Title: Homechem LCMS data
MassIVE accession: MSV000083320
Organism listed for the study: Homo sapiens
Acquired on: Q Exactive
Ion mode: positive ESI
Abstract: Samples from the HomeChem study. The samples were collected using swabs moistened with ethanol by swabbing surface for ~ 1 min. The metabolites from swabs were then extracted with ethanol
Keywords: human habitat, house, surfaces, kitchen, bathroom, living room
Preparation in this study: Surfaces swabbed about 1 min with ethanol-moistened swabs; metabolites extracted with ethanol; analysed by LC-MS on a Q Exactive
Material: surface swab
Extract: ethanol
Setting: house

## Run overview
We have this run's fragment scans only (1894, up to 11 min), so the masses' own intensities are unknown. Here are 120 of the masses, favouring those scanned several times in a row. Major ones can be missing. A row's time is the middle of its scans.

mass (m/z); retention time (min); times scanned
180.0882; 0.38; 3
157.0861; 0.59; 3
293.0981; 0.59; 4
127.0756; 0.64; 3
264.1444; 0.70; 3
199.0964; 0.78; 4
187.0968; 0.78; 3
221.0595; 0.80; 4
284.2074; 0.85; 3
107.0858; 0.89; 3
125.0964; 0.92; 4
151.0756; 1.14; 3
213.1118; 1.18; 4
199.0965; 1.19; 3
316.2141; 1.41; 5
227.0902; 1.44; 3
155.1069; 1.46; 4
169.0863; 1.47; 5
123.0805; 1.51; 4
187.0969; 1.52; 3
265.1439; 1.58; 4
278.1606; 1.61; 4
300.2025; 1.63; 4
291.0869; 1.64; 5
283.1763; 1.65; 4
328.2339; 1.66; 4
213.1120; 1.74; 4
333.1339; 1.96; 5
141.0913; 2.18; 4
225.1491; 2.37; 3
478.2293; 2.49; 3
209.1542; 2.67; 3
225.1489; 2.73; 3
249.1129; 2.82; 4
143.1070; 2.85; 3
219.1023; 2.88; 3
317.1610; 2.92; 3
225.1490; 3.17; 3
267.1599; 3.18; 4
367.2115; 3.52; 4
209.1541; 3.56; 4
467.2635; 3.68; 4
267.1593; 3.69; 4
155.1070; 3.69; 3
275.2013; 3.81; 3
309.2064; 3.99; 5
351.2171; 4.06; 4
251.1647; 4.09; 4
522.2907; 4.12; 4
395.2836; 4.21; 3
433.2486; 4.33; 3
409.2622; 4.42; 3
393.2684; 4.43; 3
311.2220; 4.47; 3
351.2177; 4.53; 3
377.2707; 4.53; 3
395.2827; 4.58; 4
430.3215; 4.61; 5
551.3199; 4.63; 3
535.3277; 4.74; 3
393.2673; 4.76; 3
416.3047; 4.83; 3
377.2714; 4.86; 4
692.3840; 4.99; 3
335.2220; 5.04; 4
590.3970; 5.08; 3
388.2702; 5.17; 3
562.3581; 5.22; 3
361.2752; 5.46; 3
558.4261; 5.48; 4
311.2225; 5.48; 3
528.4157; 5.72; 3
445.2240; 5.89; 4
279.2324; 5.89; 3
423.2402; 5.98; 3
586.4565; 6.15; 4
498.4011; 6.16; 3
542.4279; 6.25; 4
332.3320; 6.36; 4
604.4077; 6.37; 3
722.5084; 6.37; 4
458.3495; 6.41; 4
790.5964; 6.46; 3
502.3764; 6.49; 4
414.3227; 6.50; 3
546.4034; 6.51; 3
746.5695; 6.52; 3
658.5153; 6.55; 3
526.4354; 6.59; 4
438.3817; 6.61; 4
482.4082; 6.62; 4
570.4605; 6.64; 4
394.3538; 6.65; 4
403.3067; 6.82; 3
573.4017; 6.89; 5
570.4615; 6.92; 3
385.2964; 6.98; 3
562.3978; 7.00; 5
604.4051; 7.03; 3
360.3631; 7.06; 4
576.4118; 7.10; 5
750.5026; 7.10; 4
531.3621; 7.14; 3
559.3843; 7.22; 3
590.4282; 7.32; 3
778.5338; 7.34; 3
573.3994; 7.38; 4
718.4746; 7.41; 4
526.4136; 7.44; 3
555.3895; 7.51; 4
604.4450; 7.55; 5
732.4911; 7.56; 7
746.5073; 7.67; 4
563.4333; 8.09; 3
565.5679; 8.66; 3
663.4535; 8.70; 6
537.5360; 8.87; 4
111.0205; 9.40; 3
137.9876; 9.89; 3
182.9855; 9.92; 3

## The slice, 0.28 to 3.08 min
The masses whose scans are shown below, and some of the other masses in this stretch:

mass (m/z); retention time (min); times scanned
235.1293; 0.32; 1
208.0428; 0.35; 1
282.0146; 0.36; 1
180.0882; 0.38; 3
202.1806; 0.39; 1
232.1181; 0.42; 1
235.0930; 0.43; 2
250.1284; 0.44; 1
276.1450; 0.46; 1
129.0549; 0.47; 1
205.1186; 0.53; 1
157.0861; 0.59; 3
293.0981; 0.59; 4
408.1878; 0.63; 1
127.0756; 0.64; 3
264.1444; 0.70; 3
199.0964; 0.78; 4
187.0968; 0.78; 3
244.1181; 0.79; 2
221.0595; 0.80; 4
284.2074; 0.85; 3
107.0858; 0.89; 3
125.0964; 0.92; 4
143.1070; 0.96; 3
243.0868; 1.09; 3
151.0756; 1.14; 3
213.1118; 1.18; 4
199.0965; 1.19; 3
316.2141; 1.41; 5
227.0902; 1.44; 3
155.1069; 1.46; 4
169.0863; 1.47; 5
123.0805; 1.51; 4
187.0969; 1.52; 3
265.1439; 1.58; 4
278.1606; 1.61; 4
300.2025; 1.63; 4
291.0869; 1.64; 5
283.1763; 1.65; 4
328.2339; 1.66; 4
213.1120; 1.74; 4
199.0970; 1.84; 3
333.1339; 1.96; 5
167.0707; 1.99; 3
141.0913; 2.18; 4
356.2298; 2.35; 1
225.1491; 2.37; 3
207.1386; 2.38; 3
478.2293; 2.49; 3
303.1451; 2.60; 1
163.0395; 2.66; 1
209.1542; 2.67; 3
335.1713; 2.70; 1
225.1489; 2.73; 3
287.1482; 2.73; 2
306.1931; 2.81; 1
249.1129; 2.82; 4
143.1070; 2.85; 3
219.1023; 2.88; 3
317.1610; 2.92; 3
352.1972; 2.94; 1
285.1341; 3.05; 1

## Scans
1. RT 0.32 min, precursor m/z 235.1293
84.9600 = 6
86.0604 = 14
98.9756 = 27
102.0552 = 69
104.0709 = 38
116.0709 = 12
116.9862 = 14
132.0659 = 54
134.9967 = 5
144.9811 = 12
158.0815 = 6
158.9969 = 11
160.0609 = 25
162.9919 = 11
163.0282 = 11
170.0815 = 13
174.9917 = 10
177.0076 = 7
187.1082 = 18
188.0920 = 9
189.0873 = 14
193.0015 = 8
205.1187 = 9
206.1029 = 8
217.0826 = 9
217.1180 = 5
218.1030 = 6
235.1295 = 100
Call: Ion formula C9H19N2O5+; adduct and structure open.
Annotated peaks: 86.0604: C4H8NO+; 102.0552: C4H8NO2+; 104.0709: C4H10NO2+; 116.0709: C5H10NO2+; 132.0659: C5H10NO3+; 158.0815: C7H12NO3+ loss of C2H7NO2; 160.0609: C6H10NO4+ loss of C3H9NO; 170.0815: C8H12NO3+; 187.1082: C8H15N2O3+ loss of CH4O2; 188.0920: C8H14NO4+ loss of CH5NO; 189.0873: C7H13N2O4+ loss of C2H6O; 205.1187: C8H17N2O4+ loss of CH2O; 206.1029: C8H16NO5+ loss of CH3N; 217.1180: C9H17N2O4+ loss of H2O; 218.1030: C9H16NO5+ loss of NH3; 235.1295: precursor

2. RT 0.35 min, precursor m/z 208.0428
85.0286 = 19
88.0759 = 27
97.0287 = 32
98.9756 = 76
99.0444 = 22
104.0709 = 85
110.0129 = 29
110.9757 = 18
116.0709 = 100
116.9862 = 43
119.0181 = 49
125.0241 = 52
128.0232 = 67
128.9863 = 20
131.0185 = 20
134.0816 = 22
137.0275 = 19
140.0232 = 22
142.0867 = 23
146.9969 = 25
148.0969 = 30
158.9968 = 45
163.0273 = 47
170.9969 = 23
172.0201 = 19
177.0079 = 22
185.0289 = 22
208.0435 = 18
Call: Small ions: 97.0287 C5H5O2+.

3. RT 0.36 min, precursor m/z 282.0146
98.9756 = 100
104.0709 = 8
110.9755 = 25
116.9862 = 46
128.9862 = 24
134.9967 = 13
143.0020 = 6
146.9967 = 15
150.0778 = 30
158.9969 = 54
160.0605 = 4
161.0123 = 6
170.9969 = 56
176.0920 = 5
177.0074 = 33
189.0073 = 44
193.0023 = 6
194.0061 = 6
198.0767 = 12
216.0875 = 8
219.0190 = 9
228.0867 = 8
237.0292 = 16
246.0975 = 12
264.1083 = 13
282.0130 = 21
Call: Reads as calcium adduct ion (CaC6H12NO9+).

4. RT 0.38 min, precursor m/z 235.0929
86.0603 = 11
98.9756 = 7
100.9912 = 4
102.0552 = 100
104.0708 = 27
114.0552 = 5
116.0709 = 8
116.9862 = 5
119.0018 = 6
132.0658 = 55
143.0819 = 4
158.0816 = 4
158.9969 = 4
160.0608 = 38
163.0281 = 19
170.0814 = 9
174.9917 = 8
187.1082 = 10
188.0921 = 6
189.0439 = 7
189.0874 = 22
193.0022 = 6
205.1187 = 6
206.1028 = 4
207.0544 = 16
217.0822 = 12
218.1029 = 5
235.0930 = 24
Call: C8H15N2O6+; most likely C8H14N2O6 as [M+H]+. No structure assigned. Class: Carboxylic acids and derivatives.
Structure candidates for C8H14N2O6 [M+H]+, most likely first: Ethylenediaminetriacetic acid, O=C(O)CNCCN(CC(=O)O)CC(=O)O, p=44%; CN(CCN(CC(=O)O)CC(=O)O)C(=O)O, p=5%; something else, p=51%
Annotated peaks: 86.0603: C4H8NO+; 102.0552: C4H8NO2+; 104.0708: C4H10NO2+; 114.0552: C5H8NO2+; 116.0709: C5H10NO2+; 132.0658: C5H10NO3+; 143.0819: C6H11N2O2+ loss of C2H4O4; 158.0816: C7H12NO3+ loss of CH3NO3; 160.0608: C6H10NO4+ loss of C2H5NO2; 189.0874: C7H13N2O4+ loss of CH2O2; 217.0822: C8H13N2O5+ loss of H2O; 235.0930: precursor

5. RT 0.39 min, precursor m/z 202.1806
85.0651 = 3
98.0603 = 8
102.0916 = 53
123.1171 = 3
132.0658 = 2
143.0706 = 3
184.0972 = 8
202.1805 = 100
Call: Tentative: 4-Hydroxy-1-(2-hydroxyethyl)-2,2,6,6-tetramethylpiperidine (C11H23NO2, [M+H]+), CC1(C)CC(O)CC(C)(C)N1CCO, or a close isomer.
Annotated peaks: 85.0651: C5H9O+; 102.0916: C5H12NO+; 123.1171: C9H15+; 202.1805: precursor

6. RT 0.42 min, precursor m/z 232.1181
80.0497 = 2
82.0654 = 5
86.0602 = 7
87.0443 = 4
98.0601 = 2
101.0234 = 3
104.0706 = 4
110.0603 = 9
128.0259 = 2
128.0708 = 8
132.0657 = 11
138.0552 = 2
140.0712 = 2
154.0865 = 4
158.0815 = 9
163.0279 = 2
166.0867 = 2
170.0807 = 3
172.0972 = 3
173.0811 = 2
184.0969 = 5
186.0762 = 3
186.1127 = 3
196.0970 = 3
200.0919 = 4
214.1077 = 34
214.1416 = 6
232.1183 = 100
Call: C10H18NO5+; most likely C10H17NO5 as [M+H]+. No structure assigned.
Annotated peaks: 80.0497: C5H6N+; 82.0654: C5H8N+; 86.0602: C4H8NO+; 87.0443: C4H7O2+; 98.0601: C5H8NO+; 101.0234: C4H5O3+; 104.0706: C4H10NO2+; 110.0603: C6H8NO+; 128.0708: C6H10NO2+; 132.0657: C5H10NO3+; 138.0552: C7H8NO2+; 140.0712: C7H10NO2+ loss of C3H8O3; 154.0865: C8H12NO2+ loss of C2H6O3; 158.0815: C7H12NO3+ loss of C3H6O2; 166.0867: C9H12NO2+; 170.0807: C8H12NO3+ loss of C2H6O2; 172.0972: C8H14NO3+ loss of C2H4O2; 173.0811: C8H13O4+ loss of C2H5NO; 184.0969: C9H14NO3+ loss of CH4O2; 186.0762: C8H12NO4+ loss of C2H6O; 186.1127: C9H16NO3+ loss of CH2O2; 196.0970: C10H14NO3+ loss of 2 H2O; 200.0919: C9H14NO4+ loss of CH4O; 214.1077: C10H16NO4+ loss of H2O; 232.1183: precursor

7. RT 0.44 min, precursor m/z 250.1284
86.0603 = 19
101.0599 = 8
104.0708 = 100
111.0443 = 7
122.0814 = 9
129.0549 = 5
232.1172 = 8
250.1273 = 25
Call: C10H20NO6+; most likely C10H19NO6 as [M+H]+. No structure assigned.
Annotated peaks: 86.0603: C4H8NO+; 101.0599: C5H9O2+; 104.0708: C4H10NO2+; 111.0443: C6H7O2+; 122.0814: C4H12NO3+; 129.0549: C6H9O3+; 250.1273: precursor

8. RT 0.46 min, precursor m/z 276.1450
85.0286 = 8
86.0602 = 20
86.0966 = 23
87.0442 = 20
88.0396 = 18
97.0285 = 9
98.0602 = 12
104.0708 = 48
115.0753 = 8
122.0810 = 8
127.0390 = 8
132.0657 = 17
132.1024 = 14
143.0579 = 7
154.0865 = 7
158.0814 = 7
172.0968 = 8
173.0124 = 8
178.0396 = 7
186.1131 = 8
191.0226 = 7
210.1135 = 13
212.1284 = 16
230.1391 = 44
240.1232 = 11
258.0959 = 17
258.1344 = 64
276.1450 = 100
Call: C12H22NO6+; most likely C12H21NO6 as [M+H]+. No structure assigned.
Annotated peaks: 85.0286: C4H5O2+; 86.0602: C4H8NO+; 86.0966: C5H12N+; 87.0442: C4H7O2+; 88.0396: C3H6NO2+; 97.0285: C5H5O2+; 98.0602: C5H8NO+; 104.0708: C4H10NO2+; 115.0753: C6H11O2+; 122.0810: C4H12NO3+; 127.0390: C6H7O3+; 132.0657: C5H10NO3+; 132.1024: C6H14NO2+; 154.0865: C8H12NO2+; 158.0814: C7H12NO3+; 172.0968: C8H14NO3+; 186.1131: C9H16NO3+ loss of C3H6O3; 210.1135: C11H16NO3+; 212.1284: C11H18NO3+ loss of CH2O2 + H2O; 230.1391: C11H20NO4+ loss of CH2O2; 240.1232: C12H18NO4+ loss of 2 H2O; 258.1344: C12H20NO5+ loss of H2O; 276.1450: precursor

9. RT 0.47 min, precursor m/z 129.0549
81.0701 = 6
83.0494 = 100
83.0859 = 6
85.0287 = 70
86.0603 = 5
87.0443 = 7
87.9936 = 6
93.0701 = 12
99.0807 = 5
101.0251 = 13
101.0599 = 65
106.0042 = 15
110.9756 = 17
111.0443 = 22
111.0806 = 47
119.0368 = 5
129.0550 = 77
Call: Ion formula C6H9O3+; adduct and structure open.
Annotated peaks: 83.0494: C5H7O+ loss of CH2O2; 85.0287: C4H5O2+ loss of C2H4O; 87.0443: C4H7O2+ loss of C2H2O; 101.0599: C5H9O2+ loss of CO; 111.0443: C6H7O2+ loss of H2O; 129.0550: precursor

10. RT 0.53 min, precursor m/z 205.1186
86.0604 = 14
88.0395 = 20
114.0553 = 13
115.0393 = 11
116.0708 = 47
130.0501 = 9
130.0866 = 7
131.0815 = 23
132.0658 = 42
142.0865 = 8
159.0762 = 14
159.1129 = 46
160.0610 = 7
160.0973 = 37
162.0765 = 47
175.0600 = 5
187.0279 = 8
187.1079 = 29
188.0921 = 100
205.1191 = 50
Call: C8H17N2O4+; most likely C8H16N2O4 as [M+H]+. No structure assigned. Class: Carboxylic acids and derivatives.
Annotated peaks: 86.0604: C4H8NO+; 88.0395: C3H6NO2+; 114.0553: C5H8NO2+ loss of C3H9NO2; 115.0393: C5H7O3+ loss of C3H10N2O; 116.0708: C5H10NO2+ loss of C3H7NO2; 130.0501: C5H8NO3+ loss of C3H9NO; 130.0866: C6H12NO2+ loss of C2H5NO2; 131.0815: C5H11N2O2+ loss of C3H6O2; 132.0658: C5H10NO3+ loss of C3H7NO; 142.0865: C7H12NO2+ loss of CH5NO2; 159.0762: C6H11N2O3+ loss of C2H6O; 159.1129: C7H15N2O2+ loss of CH2O2; 160.0610: C6H10NO4+ loss of C2H7N; 160.0973: C7H14NO3+ loss of CH3NO; 162.0765: C6H12NO4+ loss of C2H5N; 187.1079: C8H15N2O3+ loss of H2O; 188.0921: C8H14NO4+ loss of NH3; 205.1191: precursor

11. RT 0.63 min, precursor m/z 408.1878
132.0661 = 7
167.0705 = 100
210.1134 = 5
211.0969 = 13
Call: C17H30NO10+; most likely C17H26O10 as [M+NH4]+. No structure assigned.
Structure candidates for C17H26O10 [M+NH4]+, most likely first: COc1cc(CC(O)CO)cc(OC)c1OC1OC(CO)C(O)C(O)C1O, p=52%; Todatriol glucoside, COc1cc(CC(O)COC2OC(CO)C(O)C(O)C2O)cc(O)c1OC, p=10%; COc1cc(CC(O)COC2OC(CO)C(O)C(O)C2O)cc(OC)c1O, p=6%; something else, p=32%
Annotated peaks: 167.0705: C9H11O3+; 210.1134: C11H16NO3+; 211.0969: C11H15O4+

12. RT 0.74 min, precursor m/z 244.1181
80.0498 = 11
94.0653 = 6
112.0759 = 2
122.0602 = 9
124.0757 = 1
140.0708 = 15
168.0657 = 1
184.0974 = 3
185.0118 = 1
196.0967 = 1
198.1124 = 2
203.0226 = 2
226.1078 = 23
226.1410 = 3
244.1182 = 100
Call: Ion formula C11H18NO5+; adduct and structure open.
Annotated peaks: 80.0498: C5H6N+; 94.0653: C6H8N+; 112.0759: C6H10NO+; 122.0602: C7H8NO+; 124.0757: C7H10NO+; 140.0708: C7H10NO2+; 168.0657: C8H10NO3+ loss of C3H8O2; 184.0974: C9H14NO3+ loss of C2H4O2; 196.0967: C10H14NO3+ loss of CH4O2; 198.1124: C10H16NO3+ loss of CH2O2; 226.1078: C11H16NO4+ loss of H2O; 244.1182: precursor

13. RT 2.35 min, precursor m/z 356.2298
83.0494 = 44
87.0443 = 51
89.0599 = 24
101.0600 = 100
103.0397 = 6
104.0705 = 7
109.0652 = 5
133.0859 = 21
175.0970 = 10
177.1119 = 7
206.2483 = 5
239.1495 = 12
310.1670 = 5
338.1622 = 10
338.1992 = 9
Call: C15H34NO8+; most likely C15H30O8 as [M+NH4]+. No structure assigned.
Annotated peaks: 83.0494: C5H7O+; 87.0443: C4H7O2+; 89.0599: C4H9O2+; 101.0600: C5H9O2+; 103.0397: C4H7O3+; 109.0652: C7H9O+; 133.0859: C6H13O3+; 175.0970: C8H15O4+; 177.1119: C8H17O4+; 239.1495: C10H23O6+

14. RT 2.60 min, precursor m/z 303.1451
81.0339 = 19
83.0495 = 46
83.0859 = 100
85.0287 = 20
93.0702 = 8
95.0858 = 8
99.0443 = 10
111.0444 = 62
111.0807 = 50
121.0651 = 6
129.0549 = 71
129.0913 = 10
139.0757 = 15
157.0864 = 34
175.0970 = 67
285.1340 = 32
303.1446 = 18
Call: C14H23O7+; most likely C14H22O7 as [M+H]+. No structure assigned.
Structure candidates for C14H22O7 [M+H]+, most likely first: O=C(O)CCCCCCC(=O)OC1COC2C(O)COC12 (in silico), p=11%; something else, p=89%
Annotated peaks: 81.0339: C5H5O+; 83.0495: C5H7O+; 83.0859: C6H11+; 85.0287: C4H5O2+; 93.0702: C7H9+; 95.0858: C7H11+; 99.0443: C5H7O2+; 111.0444: C6H7O2+; 111.0807: C7H11O+; 121.0651: C8H9O+; 129.0549: C6H9O3+; 129.0913: C7H13O2+; 139.0757: C8H11O2+; 157.0864: C8H13O3+; 175.0970: C8H15O4+; 285.1340: C14H21O6+ loss of H2O; 303.1446: precursor

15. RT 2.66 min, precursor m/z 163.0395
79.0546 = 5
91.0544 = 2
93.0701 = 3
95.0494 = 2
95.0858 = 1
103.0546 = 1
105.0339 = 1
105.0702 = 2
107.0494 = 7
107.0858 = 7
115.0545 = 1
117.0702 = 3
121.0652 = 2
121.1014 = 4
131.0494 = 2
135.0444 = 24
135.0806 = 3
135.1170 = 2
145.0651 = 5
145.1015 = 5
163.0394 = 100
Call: Ion formula C9H7O3+; adduct and structure open.
Annotated peaks: 79.0546: C6H7+ loss of C3O3; 91.0544: C7H7+ loss of C2O3; 105.0339: C7H5O+ loss of C2H2O2; 107.0494: C7H7O+ loss of C2O2; 135.0444: C8H7O2+ loss of CO; 163.0394: precursor

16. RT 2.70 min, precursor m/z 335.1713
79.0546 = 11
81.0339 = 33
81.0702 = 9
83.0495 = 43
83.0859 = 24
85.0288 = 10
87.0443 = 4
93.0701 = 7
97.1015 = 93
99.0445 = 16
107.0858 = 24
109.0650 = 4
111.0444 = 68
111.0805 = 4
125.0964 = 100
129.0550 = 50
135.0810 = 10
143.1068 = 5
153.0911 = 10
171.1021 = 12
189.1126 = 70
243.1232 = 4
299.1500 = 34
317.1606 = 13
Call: C15H27O8+; most likely C15H26O8 as [M+H]+. No structure assigned.
Annotated peaks: 79.0546: C6H7+; 81.0339: C5H5O+; 81.0702: C6H9+; 83.0495: C5H7O+; 83.0859: C6H11+; 85.0288: C4H5O2+; 87.0443: C4H7O2+; 93.0701: C7H9+; 97.1015: C7H13+; 99.0445: C5H7O2+; 107.0858: C8H11+; 109.0650: C7H9O+; 111.0444: C6H7O2+; 111.0805: C7H11O+; 129.0550: C6H9O3+; 143.1068: C8H15O2+; 153.0911: C9H13O2+; 171.1021: C9H15O3+; 189.1126: C9H17O4+; 243.1232: C12H19O5+ loss of C3H8O3; 299.1500: C15H23O6+ loss of 2 H2O; 317.1606: C15H25O7+ loss of H2O

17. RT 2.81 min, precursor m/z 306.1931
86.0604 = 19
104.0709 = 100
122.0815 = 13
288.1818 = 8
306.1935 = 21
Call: C14H28NO6+; most likely C14H27NO6 as [M+H]+. No structure assigned. Class: Fatty Acyls.
Structure candidates for C14H27NO6 [M+H]+, most likely first: 10-[bis(2-hydroxyethyl)amino]oxy-10-oxodecanoic acid, O=C(O)CCCCCCCCC(=O)ON(CCO)CCO, p=13%; O=C(O)CCCCCCCCC(=O)NC(CO)(CO)CO (in silico), p=10%; something else, p=77%
Annotated peaks: 86.0604: C4H8NO+; 104.0709: C4H10NO2+; 122.0815: C4H12NO3+; 288.1818: C14H26NO5+ loss of H2O; 306.1935: precursor

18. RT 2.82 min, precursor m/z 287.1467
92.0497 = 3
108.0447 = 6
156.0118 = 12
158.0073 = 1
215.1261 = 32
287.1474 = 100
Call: C12H24NaO6+; most likely C12H24O6 as [M+Na]+. No structure assigned. Class: Carboxylic acids and derivatives.
Structure candidates for C12H24O6 [M+Na]+, most likely first: 3-[2-[2-(2-propoxyethoxy)ethoxy]ethoxy]propanoic acid, CCCOCCOCCOCCOCCC(=O)O, p=49%; CC(C)OCCOCCOCCOCCC(=O)O, p=3%; CC(O)COC(C)COC(C)COC(C)C(=O)O (in silico), p=3%; something else, p=45%
Annotated peaks: 215.1261: C9H20NaO4+ loss of C3H4O2; 287.1474: precursor

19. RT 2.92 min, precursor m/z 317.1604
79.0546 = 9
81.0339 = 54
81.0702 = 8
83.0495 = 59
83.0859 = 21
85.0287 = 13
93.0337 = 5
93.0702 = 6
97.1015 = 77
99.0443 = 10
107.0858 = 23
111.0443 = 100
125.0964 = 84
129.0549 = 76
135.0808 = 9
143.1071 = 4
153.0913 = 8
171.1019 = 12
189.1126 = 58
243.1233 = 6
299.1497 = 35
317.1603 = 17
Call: Ion formula C15H25O7+; adduct and structure open.
Annotated peaks: 79.0546: C6H7+; 81.0339: C5H5O+; 81.0702: C6H9+; 83.0495: C5H7O+; 83.0859: C6H11+; 85.0287: C4H5O2+; 93.0337: C6H5O+; 93.0702: C7H9+; 97.1015: C7H13+; 99.0443: C5H7O2+; 107.0858: C8H11+; 111.0443: C6H7O2+; 129.0549: C6H9O3+; 143.1071: C8H15O2+; 153.0913: C9H13O2+; 171.1019: C9H15O3+; 189.1126: C9H17O4+; 243.1233: C12H19O5+ loss of C3H6O2; 299.1497: C15H23O6+ loss of H2O; 317.1603: precursor

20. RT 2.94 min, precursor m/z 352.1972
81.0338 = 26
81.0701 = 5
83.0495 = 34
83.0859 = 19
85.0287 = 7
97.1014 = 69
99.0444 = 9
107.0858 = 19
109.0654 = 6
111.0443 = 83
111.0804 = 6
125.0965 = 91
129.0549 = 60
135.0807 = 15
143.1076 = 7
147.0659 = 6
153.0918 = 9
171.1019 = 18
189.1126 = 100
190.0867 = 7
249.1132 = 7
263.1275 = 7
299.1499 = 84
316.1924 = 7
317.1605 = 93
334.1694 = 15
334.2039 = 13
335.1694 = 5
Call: C15H30NO8+; most likely C15H26O8 as [M+NH4]+. No structure assigned.
Annotated peaks: 81.0338: C5H5O+; 81.0701: C6H9+; 83.0495: C5H7O+; 83.0859: C6H11+; 85.0287: C4H5O2+; 97.1014: C7H13+; 99.0444: C5H7O2+; 107.0858: C8H11+; 109.0654: C7H9O+; 111.0443: C6H7O2+; 111.0804: C7H11O+; 129.0549: C6H9O3+; 143.1076: C8H15O2+; 147.0659: C6H11O4+; 153.0918: C9H13O2+; 171.1019: C9H15O3+; 189.1126: C9H17O4+; 190.0867: C11H12NO2+; 249.1132: C14H17O4+; 263.1275: C15H19O4+; 299.1499: C15H23O6+ loss of 2 H2O + NH3; 317.1605: C15H25O7+ loss of H2O + NH3; 335.1694: C15H27O8+ loss of NH3

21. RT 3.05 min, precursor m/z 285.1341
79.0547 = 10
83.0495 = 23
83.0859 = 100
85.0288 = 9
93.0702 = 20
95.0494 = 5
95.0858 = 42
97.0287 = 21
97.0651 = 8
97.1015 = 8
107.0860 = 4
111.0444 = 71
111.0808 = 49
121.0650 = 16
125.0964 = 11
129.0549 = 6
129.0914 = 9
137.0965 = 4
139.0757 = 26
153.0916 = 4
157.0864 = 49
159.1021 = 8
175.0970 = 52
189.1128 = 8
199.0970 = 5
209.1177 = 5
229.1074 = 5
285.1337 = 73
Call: Best ion formula, uncertain: C14H21O6+.
Annotated peaks: 79.0547: C6H7+; 83.0495: C5H7O+; 83.0859: C6H11+; 85.0288: C4H5O2+; 93.0702: C7H9+; 95.0494: C6H7O+; 95.0858: C7H11+; 97.0287: C5H5O2+; 97.0651: C6H9O+; 97.1015: C7H13+; 107.0860: C8H11+; 111.0444: C6H7O2+; 111.0808: C7H11O+; 121.0650: C8H9O+; 129.0549: C6H9O3+; 129.0914: C7H13O2+; 137.0965: C9H13O+; 139.0757: C8H11O2+; 153.0916: C9H13O2+; 157.0864: C8H13O3+; 159.1021: C8H15O3+; 175.0970: C8H15O4+; 189.1128: C9H17O4+ loss of C5H4O2; 199.0970: C10H15O4+ loss of C4H6O2; 209.1177: C12H17O3+ loss of C2H4O3; 229.1074: C11H17O5+ loss of C3H4O; 285.1337: precursor

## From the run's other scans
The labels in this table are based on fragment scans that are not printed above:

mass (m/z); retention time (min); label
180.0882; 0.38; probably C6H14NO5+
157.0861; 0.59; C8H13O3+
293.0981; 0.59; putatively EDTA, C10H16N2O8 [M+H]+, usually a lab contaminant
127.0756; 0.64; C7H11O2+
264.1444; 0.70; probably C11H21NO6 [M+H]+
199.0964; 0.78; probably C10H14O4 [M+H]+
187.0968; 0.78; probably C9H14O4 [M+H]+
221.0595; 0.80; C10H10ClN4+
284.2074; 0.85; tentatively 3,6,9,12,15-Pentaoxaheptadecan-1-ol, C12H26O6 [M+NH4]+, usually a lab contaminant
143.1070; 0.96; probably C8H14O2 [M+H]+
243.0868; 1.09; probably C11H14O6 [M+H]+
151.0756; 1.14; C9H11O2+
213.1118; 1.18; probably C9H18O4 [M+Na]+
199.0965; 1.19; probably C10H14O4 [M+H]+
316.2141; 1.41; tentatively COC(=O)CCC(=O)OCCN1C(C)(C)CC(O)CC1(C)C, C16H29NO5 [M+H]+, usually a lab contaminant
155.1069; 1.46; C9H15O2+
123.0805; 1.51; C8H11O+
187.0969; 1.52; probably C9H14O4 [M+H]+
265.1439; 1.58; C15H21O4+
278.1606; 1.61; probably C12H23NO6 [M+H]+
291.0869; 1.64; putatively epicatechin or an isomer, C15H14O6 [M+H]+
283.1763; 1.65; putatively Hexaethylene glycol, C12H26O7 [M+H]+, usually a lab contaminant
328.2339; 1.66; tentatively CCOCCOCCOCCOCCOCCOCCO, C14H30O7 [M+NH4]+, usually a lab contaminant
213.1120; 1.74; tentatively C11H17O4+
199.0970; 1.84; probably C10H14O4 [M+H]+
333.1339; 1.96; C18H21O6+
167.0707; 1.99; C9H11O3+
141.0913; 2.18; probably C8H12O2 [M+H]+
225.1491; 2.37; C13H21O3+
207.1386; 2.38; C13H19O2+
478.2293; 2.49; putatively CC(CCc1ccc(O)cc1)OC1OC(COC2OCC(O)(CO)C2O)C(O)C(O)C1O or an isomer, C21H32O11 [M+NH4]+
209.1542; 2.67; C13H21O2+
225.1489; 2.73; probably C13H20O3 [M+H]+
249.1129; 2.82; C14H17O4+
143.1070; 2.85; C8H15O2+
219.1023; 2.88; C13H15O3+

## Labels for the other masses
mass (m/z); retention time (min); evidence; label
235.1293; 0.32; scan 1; C9H19N2O5+
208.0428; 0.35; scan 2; unknown
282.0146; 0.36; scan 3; probably a calcium adduct ion
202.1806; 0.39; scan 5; tentatively 4-Hydroxy-1-(2-hydroxyethyl)-2,2,6,6-tetramethylpiperidine or an isomer, C11H23NO2 [M+H]+, usually a lab contaminant
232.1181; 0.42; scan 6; probably C10H17NO5 [M+H]+
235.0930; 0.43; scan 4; probably C8H14N2O6 [M+H]+
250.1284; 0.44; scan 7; probably C10H19NO6 [M+H]+
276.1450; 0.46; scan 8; probably C12H21NO6 [M+H]+
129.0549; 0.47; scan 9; C6H9O3+
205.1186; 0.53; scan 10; probably C8H16N2O4 [M+H]+
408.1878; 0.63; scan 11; probably C17H26O10 [M+NH4]+
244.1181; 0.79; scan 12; C11H18NO5+
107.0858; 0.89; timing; probably [M+H-2H2O]+ of the molecule that gives 143.1070 (C8H14O2)
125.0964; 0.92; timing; probably [M+H-H2O]+ of the molecule that gives 143.1070 (C8H14O2)
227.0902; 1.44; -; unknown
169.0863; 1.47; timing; probably [M+H-H2O]+ of the molecule that gives 187.0969 (C9H14O4)
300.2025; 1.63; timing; probably [M+NH4]+ of the molecule that gives 283.1763 (putatively Hexaethylene glycol), usually a lab contaminant
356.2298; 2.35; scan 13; probably C15H30O8 [M+NH4]+
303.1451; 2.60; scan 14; probably C14H22O7 [M+H]+
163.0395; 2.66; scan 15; C9H7O3+
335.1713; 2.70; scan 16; probably C15H26O8 [M+H]+
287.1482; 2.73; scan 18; probably C12H24O6 [M+Na]+
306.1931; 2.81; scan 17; probably C14H27NO6 [M+H]+
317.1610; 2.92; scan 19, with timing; probably [M+H-H2O]+ of the molecule that gives 352.1972 (C15H26O8)
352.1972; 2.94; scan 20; probably C15H26O8 [M+NH4]+
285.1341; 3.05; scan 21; tentatively C14H21O6+

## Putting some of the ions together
- At 0.96 min, 3 masses probably come from one molecule, C8H14O2: 143.1070 [M+H]+, 125.0964 [M+H-H2O]+ and 107.0858 [M+H-2H2O]+.
- At 1.52 min, 2 masses probably come from one molecule, C9H14O4: 187.0969 [M+H]+ and 169.0863 [M+H-H2O]+.
- At 1.65 min, 2 masses probably come from one molecule, putatively Hexaethylene glycol (C12H26O7), usually a lab contaminant: 283.1763 [M+H]+ and 300.2025 [M+NH4]+.
- At 2.94 min, 2 masses probably come from one molecule, C15H26O8: 352.1972 [M+NH4]+ and 317.1610 [M+H-H2O]+.